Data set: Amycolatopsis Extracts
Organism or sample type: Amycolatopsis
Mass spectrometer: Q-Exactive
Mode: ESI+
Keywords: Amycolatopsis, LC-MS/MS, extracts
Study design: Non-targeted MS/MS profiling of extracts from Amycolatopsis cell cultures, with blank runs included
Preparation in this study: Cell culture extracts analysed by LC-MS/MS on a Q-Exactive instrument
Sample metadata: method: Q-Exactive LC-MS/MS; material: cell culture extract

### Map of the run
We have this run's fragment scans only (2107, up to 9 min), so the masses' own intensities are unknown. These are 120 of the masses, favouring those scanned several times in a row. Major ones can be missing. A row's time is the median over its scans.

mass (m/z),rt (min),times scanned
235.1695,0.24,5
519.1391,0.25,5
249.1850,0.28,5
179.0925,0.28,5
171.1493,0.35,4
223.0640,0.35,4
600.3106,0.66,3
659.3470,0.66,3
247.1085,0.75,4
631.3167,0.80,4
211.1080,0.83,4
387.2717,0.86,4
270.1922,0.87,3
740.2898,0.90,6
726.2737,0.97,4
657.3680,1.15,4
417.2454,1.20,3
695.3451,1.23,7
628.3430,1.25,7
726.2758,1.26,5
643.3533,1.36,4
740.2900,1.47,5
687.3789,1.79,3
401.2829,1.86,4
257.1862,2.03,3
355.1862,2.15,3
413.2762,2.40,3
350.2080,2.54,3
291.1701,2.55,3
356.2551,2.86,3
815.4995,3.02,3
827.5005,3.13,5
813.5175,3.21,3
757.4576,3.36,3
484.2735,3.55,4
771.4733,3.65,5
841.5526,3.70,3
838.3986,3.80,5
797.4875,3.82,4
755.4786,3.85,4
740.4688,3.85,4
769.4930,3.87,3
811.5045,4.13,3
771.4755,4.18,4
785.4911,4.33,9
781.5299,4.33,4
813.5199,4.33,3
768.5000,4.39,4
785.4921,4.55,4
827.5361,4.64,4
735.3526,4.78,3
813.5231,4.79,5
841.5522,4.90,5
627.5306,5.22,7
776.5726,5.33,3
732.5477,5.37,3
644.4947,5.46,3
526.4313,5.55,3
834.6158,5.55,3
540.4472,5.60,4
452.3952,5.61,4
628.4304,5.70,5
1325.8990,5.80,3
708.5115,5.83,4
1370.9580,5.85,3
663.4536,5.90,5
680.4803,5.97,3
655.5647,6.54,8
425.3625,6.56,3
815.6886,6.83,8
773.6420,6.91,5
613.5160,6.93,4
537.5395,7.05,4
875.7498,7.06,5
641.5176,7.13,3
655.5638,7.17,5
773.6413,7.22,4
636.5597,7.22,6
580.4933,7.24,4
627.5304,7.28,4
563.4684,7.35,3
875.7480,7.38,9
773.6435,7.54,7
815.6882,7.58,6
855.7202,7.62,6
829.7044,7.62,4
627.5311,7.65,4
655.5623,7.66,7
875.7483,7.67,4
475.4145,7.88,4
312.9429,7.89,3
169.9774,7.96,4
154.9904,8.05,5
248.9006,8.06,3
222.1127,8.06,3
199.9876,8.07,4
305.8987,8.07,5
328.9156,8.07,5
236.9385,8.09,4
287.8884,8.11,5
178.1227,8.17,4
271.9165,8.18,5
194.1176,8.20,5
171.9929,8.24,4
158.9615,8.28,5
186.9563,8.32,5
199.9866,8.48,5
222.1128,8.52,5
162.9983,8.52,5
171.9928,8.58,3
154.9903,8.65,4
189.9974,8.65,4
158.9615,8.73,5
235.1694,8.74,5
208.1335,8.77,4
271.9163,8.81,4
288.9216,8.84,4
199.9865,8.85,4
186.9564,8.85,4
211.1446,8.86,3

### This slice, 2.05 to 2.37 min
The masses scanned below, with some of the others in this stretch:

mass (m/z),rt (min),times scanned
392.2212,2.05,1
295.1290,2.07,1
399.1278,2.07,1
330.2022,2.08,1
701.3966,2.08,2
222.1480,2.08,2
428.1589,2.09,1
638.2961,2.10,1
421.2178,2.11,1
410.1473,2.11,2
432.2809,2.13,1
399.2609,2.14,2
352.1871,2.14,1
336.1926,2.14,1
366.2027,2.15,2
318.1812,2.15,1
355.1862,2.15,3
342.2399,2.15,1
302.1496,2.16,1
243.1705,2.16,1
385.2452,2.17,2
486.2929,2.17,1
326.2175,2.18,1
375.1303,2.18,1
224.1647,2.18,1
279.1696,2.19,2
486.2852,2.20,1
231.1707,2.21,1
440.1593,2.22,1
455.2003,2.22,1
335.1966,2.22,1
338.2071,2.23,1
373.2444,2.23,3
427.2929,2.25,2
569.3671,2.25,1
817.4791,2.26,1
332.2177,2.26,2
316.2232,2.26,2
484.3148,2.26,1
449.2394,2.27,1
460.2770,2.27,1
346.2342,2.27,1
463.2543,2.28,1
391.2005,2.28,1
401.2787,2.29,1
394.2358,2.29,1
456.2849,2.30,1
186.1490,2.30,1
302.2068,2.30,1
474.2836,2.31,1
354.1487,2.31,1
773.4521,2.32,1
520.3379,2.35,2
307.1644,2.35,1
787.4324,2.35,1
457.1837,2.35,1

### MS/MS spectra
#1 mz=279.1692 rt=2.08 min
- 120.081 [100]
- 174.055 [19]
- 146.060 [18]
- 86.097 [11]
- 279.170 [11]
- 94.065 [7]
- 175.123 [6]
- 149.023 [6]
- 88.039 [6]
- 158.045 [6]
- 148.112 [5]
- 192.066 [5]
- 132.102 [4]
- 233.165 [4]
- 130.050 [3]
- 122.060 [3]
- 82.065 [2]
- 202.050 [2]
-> Fragments: 146.060 C9H8NO+, 120.081 C8H10N+. Likely formula C15H22N2O3 ([M+H]+, ion C15H23N2O3+). Estimated probability 0.82. Class: Carboxylic acids and derivatives.

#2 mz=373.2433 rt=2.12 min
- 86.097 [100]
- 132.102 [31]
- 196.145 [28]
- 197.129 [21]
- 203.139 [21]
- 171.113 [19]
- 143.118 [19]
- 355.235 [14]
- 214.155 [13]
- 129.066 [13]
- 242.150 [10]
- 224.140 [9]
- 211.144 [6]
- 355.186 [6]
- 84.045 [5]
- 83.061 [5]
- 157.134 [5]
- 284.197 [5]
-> Likely formula C17H32N4O5 ([M+H]+, ion C17H33N4O5+). Estimated probability 0.96.
Structure candidates for C17H32N4O5 [M+H]+, most likely first: Gln-Ile-Leu, CCC(C)C(NC(=O)C(N)CCC(N)=O)C(=O)NC(CC(C)C)C(=O)O (0.08) | Gln-Leu-Ile, CCC(C)C(NC(=O)C(CC(C)C)NC(=O)C(N)CCC(N)=O)C(=O)O (0.05) | Gln-Leu-Leu, CC(C)CC(NC(=O)C(CC(C)C)NC(=O)C(N)CCC(N)=O)C(=O)O (0.05) | something else (0.82)

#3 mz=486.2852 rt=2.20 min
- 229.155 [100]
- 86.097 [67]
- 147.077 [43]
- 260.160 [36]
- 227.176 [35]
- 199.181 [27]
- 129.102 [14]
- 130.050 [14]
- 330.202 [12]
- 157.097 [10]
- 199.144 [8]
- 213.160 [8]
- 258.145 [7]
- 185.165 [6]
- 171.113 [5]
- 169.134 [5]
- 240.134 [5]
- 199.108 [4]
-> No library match. No formula scored well. By mass alone: 147.077 C5H11N2O3+, 130.050 C5H8NO3+, 86.097 C5H12N+. Possible markers: 86.097 (leucine or isoleucine immonium).

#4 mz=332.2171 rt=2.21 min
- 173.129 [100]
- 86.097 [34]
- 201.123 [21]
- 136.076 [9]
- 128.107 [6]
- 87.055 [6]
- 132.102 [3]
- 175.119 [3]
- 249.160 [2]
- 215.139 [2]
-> Likely formula C15H29N3O5 ([M+H]+, ion C15H30N3O5+). Estimated probability 0.99. Class: Carboxylic acids and derivatives.
Structure candidates for C15H29N3O5 [M+H]+, most likely first: Ser-Ile-Ile, CCC(C)C(NC(=O)C(NC(=O)C(N)CO)C(C)CC)C(=O)O (0.16) | Ser-Ile-Leu, CCC(C)C(NC(=O)C(N)CO)C(=O)NC(CC(C)C)C(=O)O (0.10) | Ser-Leu-Leu, CC(C)CC(NC(=O)C(CC(C)C)NC(=O)C(N)CO)C(=O)O (0.04) | Ser-Leu-Ile, CCC(C)C(NC(=O)C(CC(C)C)NC(=O)C(N)CO)C(=O)O (0.04) | something else (0.66)

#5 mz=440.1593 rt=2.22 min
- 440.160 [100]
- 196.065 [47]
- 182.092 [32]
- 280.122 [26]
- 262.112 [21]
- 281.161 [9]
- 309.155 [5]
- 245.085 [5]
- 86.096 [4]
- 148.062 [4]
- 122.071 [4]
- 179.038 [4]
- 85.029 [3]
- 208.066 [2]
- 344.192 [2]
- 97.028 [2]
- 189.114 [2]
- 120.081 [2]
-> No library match. Formula candidates: C18H26N5O6S+, score 0.13. By mass alone: 122.071 C6H8N3+, 86.096 C5H12N+, 85.029 C4H5O2+.

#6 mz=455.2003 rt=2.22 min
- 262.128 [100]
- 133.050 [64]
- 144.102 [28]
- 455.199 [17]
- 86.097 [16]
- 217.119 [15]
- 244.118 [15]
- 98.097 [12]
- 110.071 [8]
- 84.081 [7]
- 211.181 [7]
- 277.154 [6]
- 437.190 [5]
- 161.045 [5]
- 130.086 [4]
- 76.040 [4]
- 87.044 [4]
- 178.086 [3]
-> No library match. Formula candidates: C21H31N2O9+, score 0.12. By mass alone: 98.097 C6H12N+, 86.097 C5H12N+, 84.081 C5H10N+. Possible markers: 86.097 (leucine or isoleucine immonium).

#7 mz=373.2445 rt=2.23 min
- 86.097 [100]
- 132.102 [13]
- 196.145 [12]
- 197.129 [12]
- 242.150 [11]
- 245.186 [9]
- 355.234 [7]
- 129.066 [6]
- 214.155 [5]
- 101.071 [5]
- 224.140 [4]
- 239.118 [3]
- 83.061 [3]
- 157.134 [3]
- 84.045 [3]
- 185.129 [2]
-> [M+H]+ of C17H32N4O5; a weak lead is Gln-Leu-Ile, CCC(C)C(NC(=O)C(CC(C)C)NC(=O)C(N)CCC(N)=O)C(=O)O or something close to it. Estimated probability 0.51. Class: Carboxylic acids and derivatives.

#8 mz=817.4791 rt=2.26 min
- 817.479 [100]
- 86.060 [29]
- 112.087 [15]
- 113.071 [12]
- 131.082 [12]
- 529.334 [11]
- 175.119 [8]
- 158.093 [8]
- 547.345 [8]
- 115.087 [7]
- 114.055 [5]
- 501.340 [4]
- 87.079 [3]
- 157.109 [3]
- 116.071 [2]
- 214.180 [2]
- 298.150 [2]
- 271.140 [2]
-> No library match. No formula scored well. By mass alone: 131.082 C5H11N2O2+, 115.087 C5H11N2O+, 114.055 C5H8NO2+, 113.071 C5H9N2O+, 86.060 C4H8NO+.

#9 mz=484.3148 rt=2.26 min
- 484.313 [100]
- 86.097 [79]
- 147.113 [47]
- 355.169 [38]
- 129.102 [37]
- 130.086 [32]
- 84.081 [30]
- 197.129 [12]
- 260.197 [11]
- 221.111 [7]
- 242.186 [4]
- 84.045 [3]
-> Likely formula C23H41N5O6 ([M+H]+, ion C23H42N5O6+). Estimated probability 0.92. Class: Polypeptides.
Structure candidates for C23H41N5O6 [M+H]+, most likely first: CCC(C)C(NC(=O)C1CCC(=O)N1)C(=O)NC(CC(C)C)C(=O)NC(CCCCN)C(=O)O (in silico) (0.05) | CC(C)CC(NC(=O)C(CC(C)C)NC(=O)C1CCC(=O)N1)C(=O)NC(CCCCN)C(=O)O (in silico) (0.05) | something else (0.90)

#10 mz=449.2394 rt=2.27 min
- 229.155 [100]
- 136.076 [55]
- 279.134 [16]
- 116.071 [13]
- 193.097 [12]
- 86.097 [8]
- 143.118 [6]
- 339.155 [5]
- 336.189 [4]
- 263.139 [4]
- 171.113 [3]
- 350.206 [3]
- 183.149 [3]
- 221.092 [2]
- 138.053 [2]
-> Assigned product ions: 229.155 C11H21N2O3+, 136.076 C8H10NO+. Likely formula C22H32N4O6 ([M+H]+, ion C22H33N4O6+). Estimated probability 0.98. Class: Polypeptides.

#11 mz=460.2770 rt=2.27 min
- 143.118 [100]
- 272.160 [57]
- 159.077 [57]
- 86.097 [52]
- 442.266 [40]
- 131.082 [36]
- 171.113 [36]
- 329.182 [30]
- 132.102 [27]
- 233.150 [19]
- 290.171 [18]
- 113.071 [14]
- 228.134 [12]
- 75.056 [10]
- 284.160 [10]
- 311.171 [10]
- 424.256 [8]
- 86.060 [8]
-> Likely formula C20H37N5O7 ([M+H]+, ion C20H38N5O7+). Estimated probability 0.99.

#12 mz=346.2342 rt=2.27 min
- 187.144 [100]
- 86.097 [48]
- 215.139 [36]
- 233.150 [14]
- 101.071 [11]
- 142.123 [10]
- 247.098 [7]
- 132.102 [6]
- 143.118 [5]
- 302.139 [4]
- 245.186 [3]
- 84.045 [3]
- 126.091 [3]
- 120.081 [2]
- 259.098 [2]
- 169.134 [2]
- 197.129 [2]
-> Fragments: 233.150 C10H21N2O4+, 215.139 C10H19N2O3+, 187.144 C9H19N2O2+, 86.097 C5H12N+. Likely formula C16H31N3O5 ([M+H]+, ion C16H32N3O5+). Estimated probability 0.97. Class: Polypeptides.
Structure candidates for C16H31N3O5 [M+H]+, most likely first: Thr-Ile-Ile, CCC(C)C(NC(=O)C(NC(=O)C(N)C(C)O)C(C)CC)C(=O)O (0.13) | Thr-Ile-Leu, CCC(C)C(NC(=O)C(N)C(C)O)C(=O)NC(CC(C)C)C(=O)O (0.07) | Thr-Leu-Ile, CCC(C)C(NC(=O)C(CC(C)C)NC(=O)C(N)C(C)O)C(=O)O (0.05) | something else (0.75)

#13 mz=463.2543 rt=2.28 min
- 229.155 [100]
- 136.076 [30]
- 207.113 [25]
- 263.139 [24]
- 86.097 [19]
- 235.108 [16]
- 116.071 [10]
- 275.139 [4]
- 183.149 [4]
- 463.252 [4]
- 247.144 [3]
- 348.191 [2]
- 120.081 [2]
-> Likely formula C23H34N4O6 ([M+H]+, ion C23H35N4O6+). Estimated probability 0.97. Class: Polypeptides.

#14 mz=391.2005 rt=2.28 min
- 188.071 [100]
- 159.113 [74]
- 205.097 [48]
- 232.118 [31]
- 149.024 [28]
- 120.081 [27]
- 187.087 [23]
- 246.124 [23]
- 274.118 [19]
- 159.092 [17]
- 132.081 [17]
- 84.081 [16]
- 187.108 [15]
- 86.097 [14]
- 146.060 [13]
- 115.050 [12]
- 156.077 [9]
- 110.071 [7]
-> Likely formula C19H26N4O5 ([M+H]+, ion C19H27N4O5+). Estimated probability 0.95.
Structure candidates for C19H26N4O5 [M+H]+, most likely first: CC(C)C(N)C(=O)NC(CO)C(=O)NC(Cc1c[nH]c2ccccc12)C(=O)O (0.21) | CC(C)C(NC(=O)C(N)CO)C(=O)NC(Cc1c[nH]c2ccccc12)C(=O)O (0.03) | something else (0.76)

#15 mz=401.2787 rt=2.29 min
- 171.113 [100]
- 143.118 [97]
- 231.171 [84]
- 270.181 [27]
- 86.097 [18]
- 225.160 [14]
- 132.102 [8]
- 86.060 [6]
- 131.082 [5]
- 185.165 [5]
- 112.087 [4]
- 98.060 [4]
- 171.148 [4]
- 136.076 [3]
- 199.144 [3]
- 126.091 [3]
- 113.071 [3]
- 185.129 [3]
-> Likely formula C19H36N4O5 ([M+H]+, ion C19H37N4O5+). Estimated probability 0.98.

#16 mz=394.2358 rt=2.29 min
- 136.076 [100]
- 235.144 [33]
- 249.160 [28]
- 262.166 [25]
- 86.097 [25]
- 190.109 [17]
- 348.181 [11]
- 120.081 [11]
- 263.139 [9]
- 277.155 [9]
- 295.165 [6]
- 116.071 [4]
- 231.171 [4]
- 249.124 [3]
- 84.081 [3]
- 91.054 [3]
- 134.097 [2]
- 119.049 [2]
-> [M+H]+ of C20H31N3O5; a weak lead is Tyr-Leu-Val, CC(C)CC(NC(=O)C(N)Cc1ccc(O)cc1)C(=O)NC(C(=O)O)C(C)C or something close to it. Estimated probability 0.52. Class: Carboxylic acids and derivatives.
Structure candidates for C20H31N3O5 [M+H]+, most likely first: Tyr-Leu-Val, CC(C)CC(NC(=O)C(N)Cc1ccc(O)cc1)C(=O)NC(C(=O)O)C(C)C (0.35) | Tyr-Ile-Val, CCC(C)C(NC(=O)C(N)Cc1ccc(O)cc1)C(=O)NC(C(=O)O)C(C)C (0.05) | Tyr-Val-Leu, CC(C)CC(NC(=O)C(NC(=O)C(N)Cc1ccc(O)cc1)C(C)C)C(=O)O (0.04) | something else (0.56)

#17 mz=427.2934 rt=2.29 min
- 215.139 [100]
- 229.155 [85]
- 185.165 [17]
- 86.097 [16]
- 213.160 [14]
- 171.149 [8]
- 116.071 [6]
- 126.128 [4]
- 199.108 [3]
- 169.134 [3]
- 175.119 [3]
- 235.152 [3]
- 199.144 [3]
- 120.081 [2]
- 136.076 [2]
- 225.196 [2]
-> Likely formula C21H38N4O5 ([M+H]+, ion C21H39N4O5+). Estimated probability 0.90.
Structure candidates for C21H38N4O5 [M+H]+, most likely first: CCC(C)C(NC(=O)C(N)C(C)C)C(=O)N1CCCC1C(=O)NC(C(=O)O)C(C)C (in silico) (0.06) | CC(C)CC(NC(=O)C(N)C(C)C)C(=O)N1CCCC1C(=O)NC(C(=O)O)C(C)C (0.06) | something else (0.88)

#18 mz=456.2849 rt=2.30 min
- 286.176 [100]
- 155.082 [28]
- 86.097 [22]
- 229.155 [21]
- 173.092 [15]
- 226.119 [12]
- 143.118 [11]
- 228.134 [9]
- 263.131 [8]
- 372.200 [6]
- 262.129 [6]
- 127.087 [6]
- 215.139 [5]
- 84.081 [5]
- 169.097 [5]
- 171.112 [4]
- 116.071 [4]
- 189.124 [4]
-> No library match. Formula candidates: C26H38N3O4+, score 0.19. By mass alone: 86.097 C5H12N+. Possible markers: 86.097 (leucine or isoleucine immonium).

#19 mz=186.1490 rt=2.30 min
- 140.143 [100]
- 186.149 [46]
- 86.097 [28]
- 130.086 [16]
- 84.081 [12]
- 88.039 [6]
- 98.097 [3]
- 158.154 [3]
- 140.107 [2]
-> Likely formula C10H19NO2 ([M+H]+, ion C10H20NO2+). Estimated probability 0.92. Class: Carboxylic acids and derivatives.

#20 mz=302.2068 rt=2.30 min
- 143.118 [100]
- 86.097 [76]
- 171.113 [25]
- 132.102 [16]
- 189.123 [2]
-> Likely formula C14H27N3O4 ([M+H]+, ion C14H28N3O4+). Estimated probability 0.99.
Structure candidates for C14H27N3O4 [M+H]+, most likely first: Gly-Ile-Ile, CCC(C)C(NC(=O)C(NC(=O)CN)C(C)CC)C(=O)O (0.17) | Gly-Leu-Ile, CCC(C)C(NC(=O)C(CC(C)C)NC(=O)CN)C(=O)O (0.05) | Gly-Ile-Leu, CCC(C)C(NC(=O)CN)C(=O)NC(CC(C)C)C(=O)O (0.04) | something else (0.74)

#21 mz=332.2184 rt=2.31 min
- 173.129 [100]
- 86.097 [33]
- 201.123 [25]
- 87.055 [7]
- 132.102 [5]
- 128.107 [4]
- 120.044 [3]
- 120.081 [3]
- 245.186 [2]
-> Likely formula C15H29N3O5 ([M+H]+, ion C15H30N3O5+). Estimated probability 0.99. Class: Carboxylic acids and derivatives.
Structure candidates for C15H29N3O5 [M+H]+, most likely first: Ser-Ile-Ile, CCC(C)C(NC(=O)C(NC(=O)C(N)CO)C(C)CC)C(=O)O (0.16) | Ser-Ile-Leu, CCC(C)C(NC(=O)C(N)CO)C(=O)NC(CC(C)C)C(=O)O (0.10) | Ser-Leu-Leu, CC(C)CC(NC(=O)C(CC(C)C)NC(=O)C(N)CO)C(=O)O (0.04) | Ser-Leu-Ile, CCC(C)C(NC(=O)C(CC(C)C)NC(=O)C(N)CO)C(=O)O (0.04) | something else (0.66)

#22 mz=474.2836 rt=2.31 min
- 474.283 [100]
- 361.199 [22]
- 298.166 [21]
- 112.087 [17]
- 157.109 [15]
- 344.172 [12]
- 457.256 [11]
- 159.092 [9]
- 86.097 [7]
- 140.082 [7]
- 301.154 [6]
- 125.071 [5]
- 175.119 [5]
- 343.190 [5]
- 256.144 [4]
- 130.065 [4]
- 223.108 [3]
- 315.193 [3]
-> [M+H]+ of C23H35N7O4; a weak lead is CCC(C)C(NC(=O)C(Cc1c[nH]c2ccccc12)NC(=O)C(N)CCCN=C(N)N)C(=O)O or something close to it. Estimated probability 0.52. Class: Polypeptides.

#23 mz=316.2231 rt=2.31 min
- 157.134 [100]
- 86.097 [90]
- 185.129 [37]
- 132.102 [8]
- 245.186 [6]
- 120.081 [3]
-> Likely formula C15H29N3O4 ([M+H]+, ion C15H30N3O4+). Estimated probability 1.00.
Structure candidates for C15H29N3O4 [M+H]+, most likely first: Ala-Ile-Ile, CCC(C)C(NC(=O)C(NC(=O)C(C)N)C(C)CC)C(=O)O (0.08) | Ala-Ile-Leu, CCC(C)C(NC(=O)C(C)N)C(=O)NC(CC(C)C)C(=O)O (0.06) | Ala-Leu-Ile, CCC(C)C(NC(=O)C(CC(C)C)NC(=O)C(C)N)C(=O)O (0.05) | Ala-Leu-Leu, CC(C)CC(NC(=O)C(CC(C)C)NC(=O)C(C)N)C(=O)O (0.03) | something else (0.78)

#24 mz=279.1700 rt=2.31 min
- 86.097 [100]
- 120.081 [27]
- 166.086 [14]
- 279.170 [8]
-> [M+H]+ of C15H22N2O3; a weak lead is H-Leu-Phe-OH, CC(C)CC(N)C(=O)NC(Cc1ccccc1)C(=O)O or something close to it. Estimated probability 0.53. Class: Carboxylic acids and derivatives.

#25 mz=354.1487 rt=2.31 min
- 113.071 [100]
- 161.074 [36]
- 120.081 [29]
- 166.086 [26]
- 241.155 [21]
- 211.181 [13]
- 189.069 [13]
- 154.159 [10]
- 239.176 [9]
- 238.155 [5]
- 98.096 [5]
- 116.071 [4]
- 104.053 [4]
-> [M+H]+ of C16H23N3O4S; probably Gly-Met-Phe, CSCCC(NC(=O)CN)C(=O)NC(Cc1ccccc1)C(=O)O or a near isomer. Estimated probability 0.71. Class: Carboxylic acids and derivatives.

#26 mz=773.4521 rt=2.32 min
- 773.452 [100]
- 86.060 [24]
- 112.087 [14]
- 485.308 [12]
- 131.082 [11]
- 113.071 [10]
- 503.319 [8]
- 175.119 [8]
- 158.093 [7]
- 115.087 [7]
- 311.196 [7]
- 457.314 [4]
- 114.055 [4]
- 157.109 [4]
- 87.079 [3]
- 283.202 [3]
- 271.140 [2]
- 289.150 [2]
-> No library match. No formula scored well. By mass alone: 131.082 C5H11N2O2+, 115.087 C5H11N2O+, 114.055 C5H8NO2+, 113.071 C5H9N2O+, 86.060 C4H8NO+.

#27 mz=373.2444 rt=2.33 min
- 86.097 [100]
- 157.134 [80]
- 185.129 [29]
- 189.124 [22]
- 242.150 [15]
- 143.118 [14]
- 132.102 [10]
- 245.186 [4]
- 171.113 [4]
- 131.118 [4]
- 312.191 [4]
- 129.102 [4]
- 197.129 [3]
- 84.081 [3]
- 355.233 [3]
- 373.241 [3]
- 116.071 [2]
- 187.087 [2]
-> Fragments: 157.134 C8H17N2O+, 86.097 C5H12N+. Likely formula C17H32N4O5 ([M+H]+, ion C17H33N4O5+). Estimated probability 0.97. Class: Polypeptides.

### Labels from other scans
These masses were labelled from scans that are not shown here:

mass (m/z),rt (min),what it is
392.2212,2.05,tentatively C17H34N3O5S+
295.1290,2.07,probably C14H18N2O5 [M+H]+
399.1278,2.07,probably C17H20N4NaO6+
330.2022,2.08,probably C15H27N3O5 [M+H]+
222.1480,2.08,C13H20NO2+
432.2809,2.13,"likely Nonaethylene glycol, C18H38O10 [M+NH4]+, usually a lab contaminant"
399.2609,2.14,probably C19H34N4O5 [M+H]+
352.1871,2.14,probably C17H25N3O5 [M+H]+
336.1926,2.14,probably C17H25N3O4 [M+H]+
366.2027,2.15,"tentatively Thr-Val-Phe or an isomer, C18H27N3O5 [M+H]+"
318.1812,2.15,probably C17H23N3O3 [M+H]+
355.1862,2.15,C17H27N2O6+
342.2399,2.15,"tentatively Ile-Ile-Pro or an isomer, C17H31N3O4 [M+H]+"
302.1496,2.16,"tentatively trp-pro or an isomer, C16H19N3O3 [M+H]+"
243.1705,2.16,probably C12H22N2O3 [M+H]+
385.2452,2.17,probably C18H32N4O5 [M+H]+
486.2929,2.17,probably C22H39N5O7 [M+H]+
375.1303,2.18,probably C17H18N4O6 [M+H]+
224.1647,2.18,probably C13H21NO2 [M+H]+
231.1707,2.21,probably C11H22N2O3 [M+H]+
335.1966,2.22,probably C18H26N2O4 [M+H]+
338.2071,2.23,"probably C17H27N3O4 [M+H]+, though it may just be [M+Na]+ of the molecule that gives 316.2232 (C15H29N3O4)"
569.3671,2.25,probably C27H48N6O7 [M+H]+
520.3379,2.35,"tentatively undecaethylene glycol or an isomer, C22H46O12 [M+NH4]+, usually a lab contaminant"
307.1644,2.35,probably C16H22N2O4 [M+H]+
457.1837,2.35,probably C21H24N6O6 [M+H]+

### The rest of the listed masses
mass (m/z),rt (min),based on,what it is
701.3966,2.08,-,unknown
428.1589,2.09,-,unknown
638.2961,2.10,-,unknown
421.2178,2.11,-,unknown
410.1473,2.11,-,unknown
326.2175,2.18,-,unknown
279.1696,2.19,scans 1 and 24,"tentatively H-Leu-Phe-OH or an isomer, C15H22N2O3 [M+H]+"
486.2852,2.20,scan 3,unknown
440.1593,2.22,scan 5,unknown
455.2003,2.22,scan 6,unknown
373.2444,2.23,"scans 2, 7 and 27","tentatively Gln-Leu-Ile or an isomer, C17H32N4O5 [M+H]+"
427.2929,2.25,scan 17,probably C21H38N4O5 [M+H]+
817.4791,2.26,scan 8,unknown
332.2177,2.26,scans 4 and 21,probably C15H29N3O5 [M+H]+
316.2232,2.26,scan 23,probably C15H29N3O4 [M+H]+
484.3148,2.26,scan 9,probably C23H41N5O6 [M+H]+
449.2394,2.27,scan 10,probably C22H32N4O6 [M+H]+
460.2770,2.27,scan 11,probably C20H37N5O7 [M+H]+
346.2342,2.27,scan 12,probably C16H31N3O5 [M+H]+
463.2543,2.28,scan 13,probably C23H34N4O6 [M+H]+
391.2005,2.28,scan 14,probably C19H26N4O5 [M+H]+
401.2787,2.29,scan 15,probably C19H36N4O5 [M+H]+
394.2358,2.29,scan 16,"tentatively Tyr-Leu-Val or an isomer, C20H31N3O5 [M+H]+"
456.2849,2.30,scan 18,unknown
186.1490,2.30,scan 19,probably C10H19NO2 [M+H]+
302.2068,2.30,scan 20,probably C14H27N3O4 [M+H]+
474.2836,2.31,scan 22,"tentatively CCC(C)C(NC(=O)C(Cc1c[nH]c2ccccc12)NC(=O)C(N)CCCN=C(N)N)C(=O)O or an isomer, C23H35N7O4 [M+H]+"
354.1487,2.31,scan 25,"likely Gly-Met-Phe or an isomer, C16H23N3O4S [M+H]+"
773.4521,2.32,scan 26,unknown
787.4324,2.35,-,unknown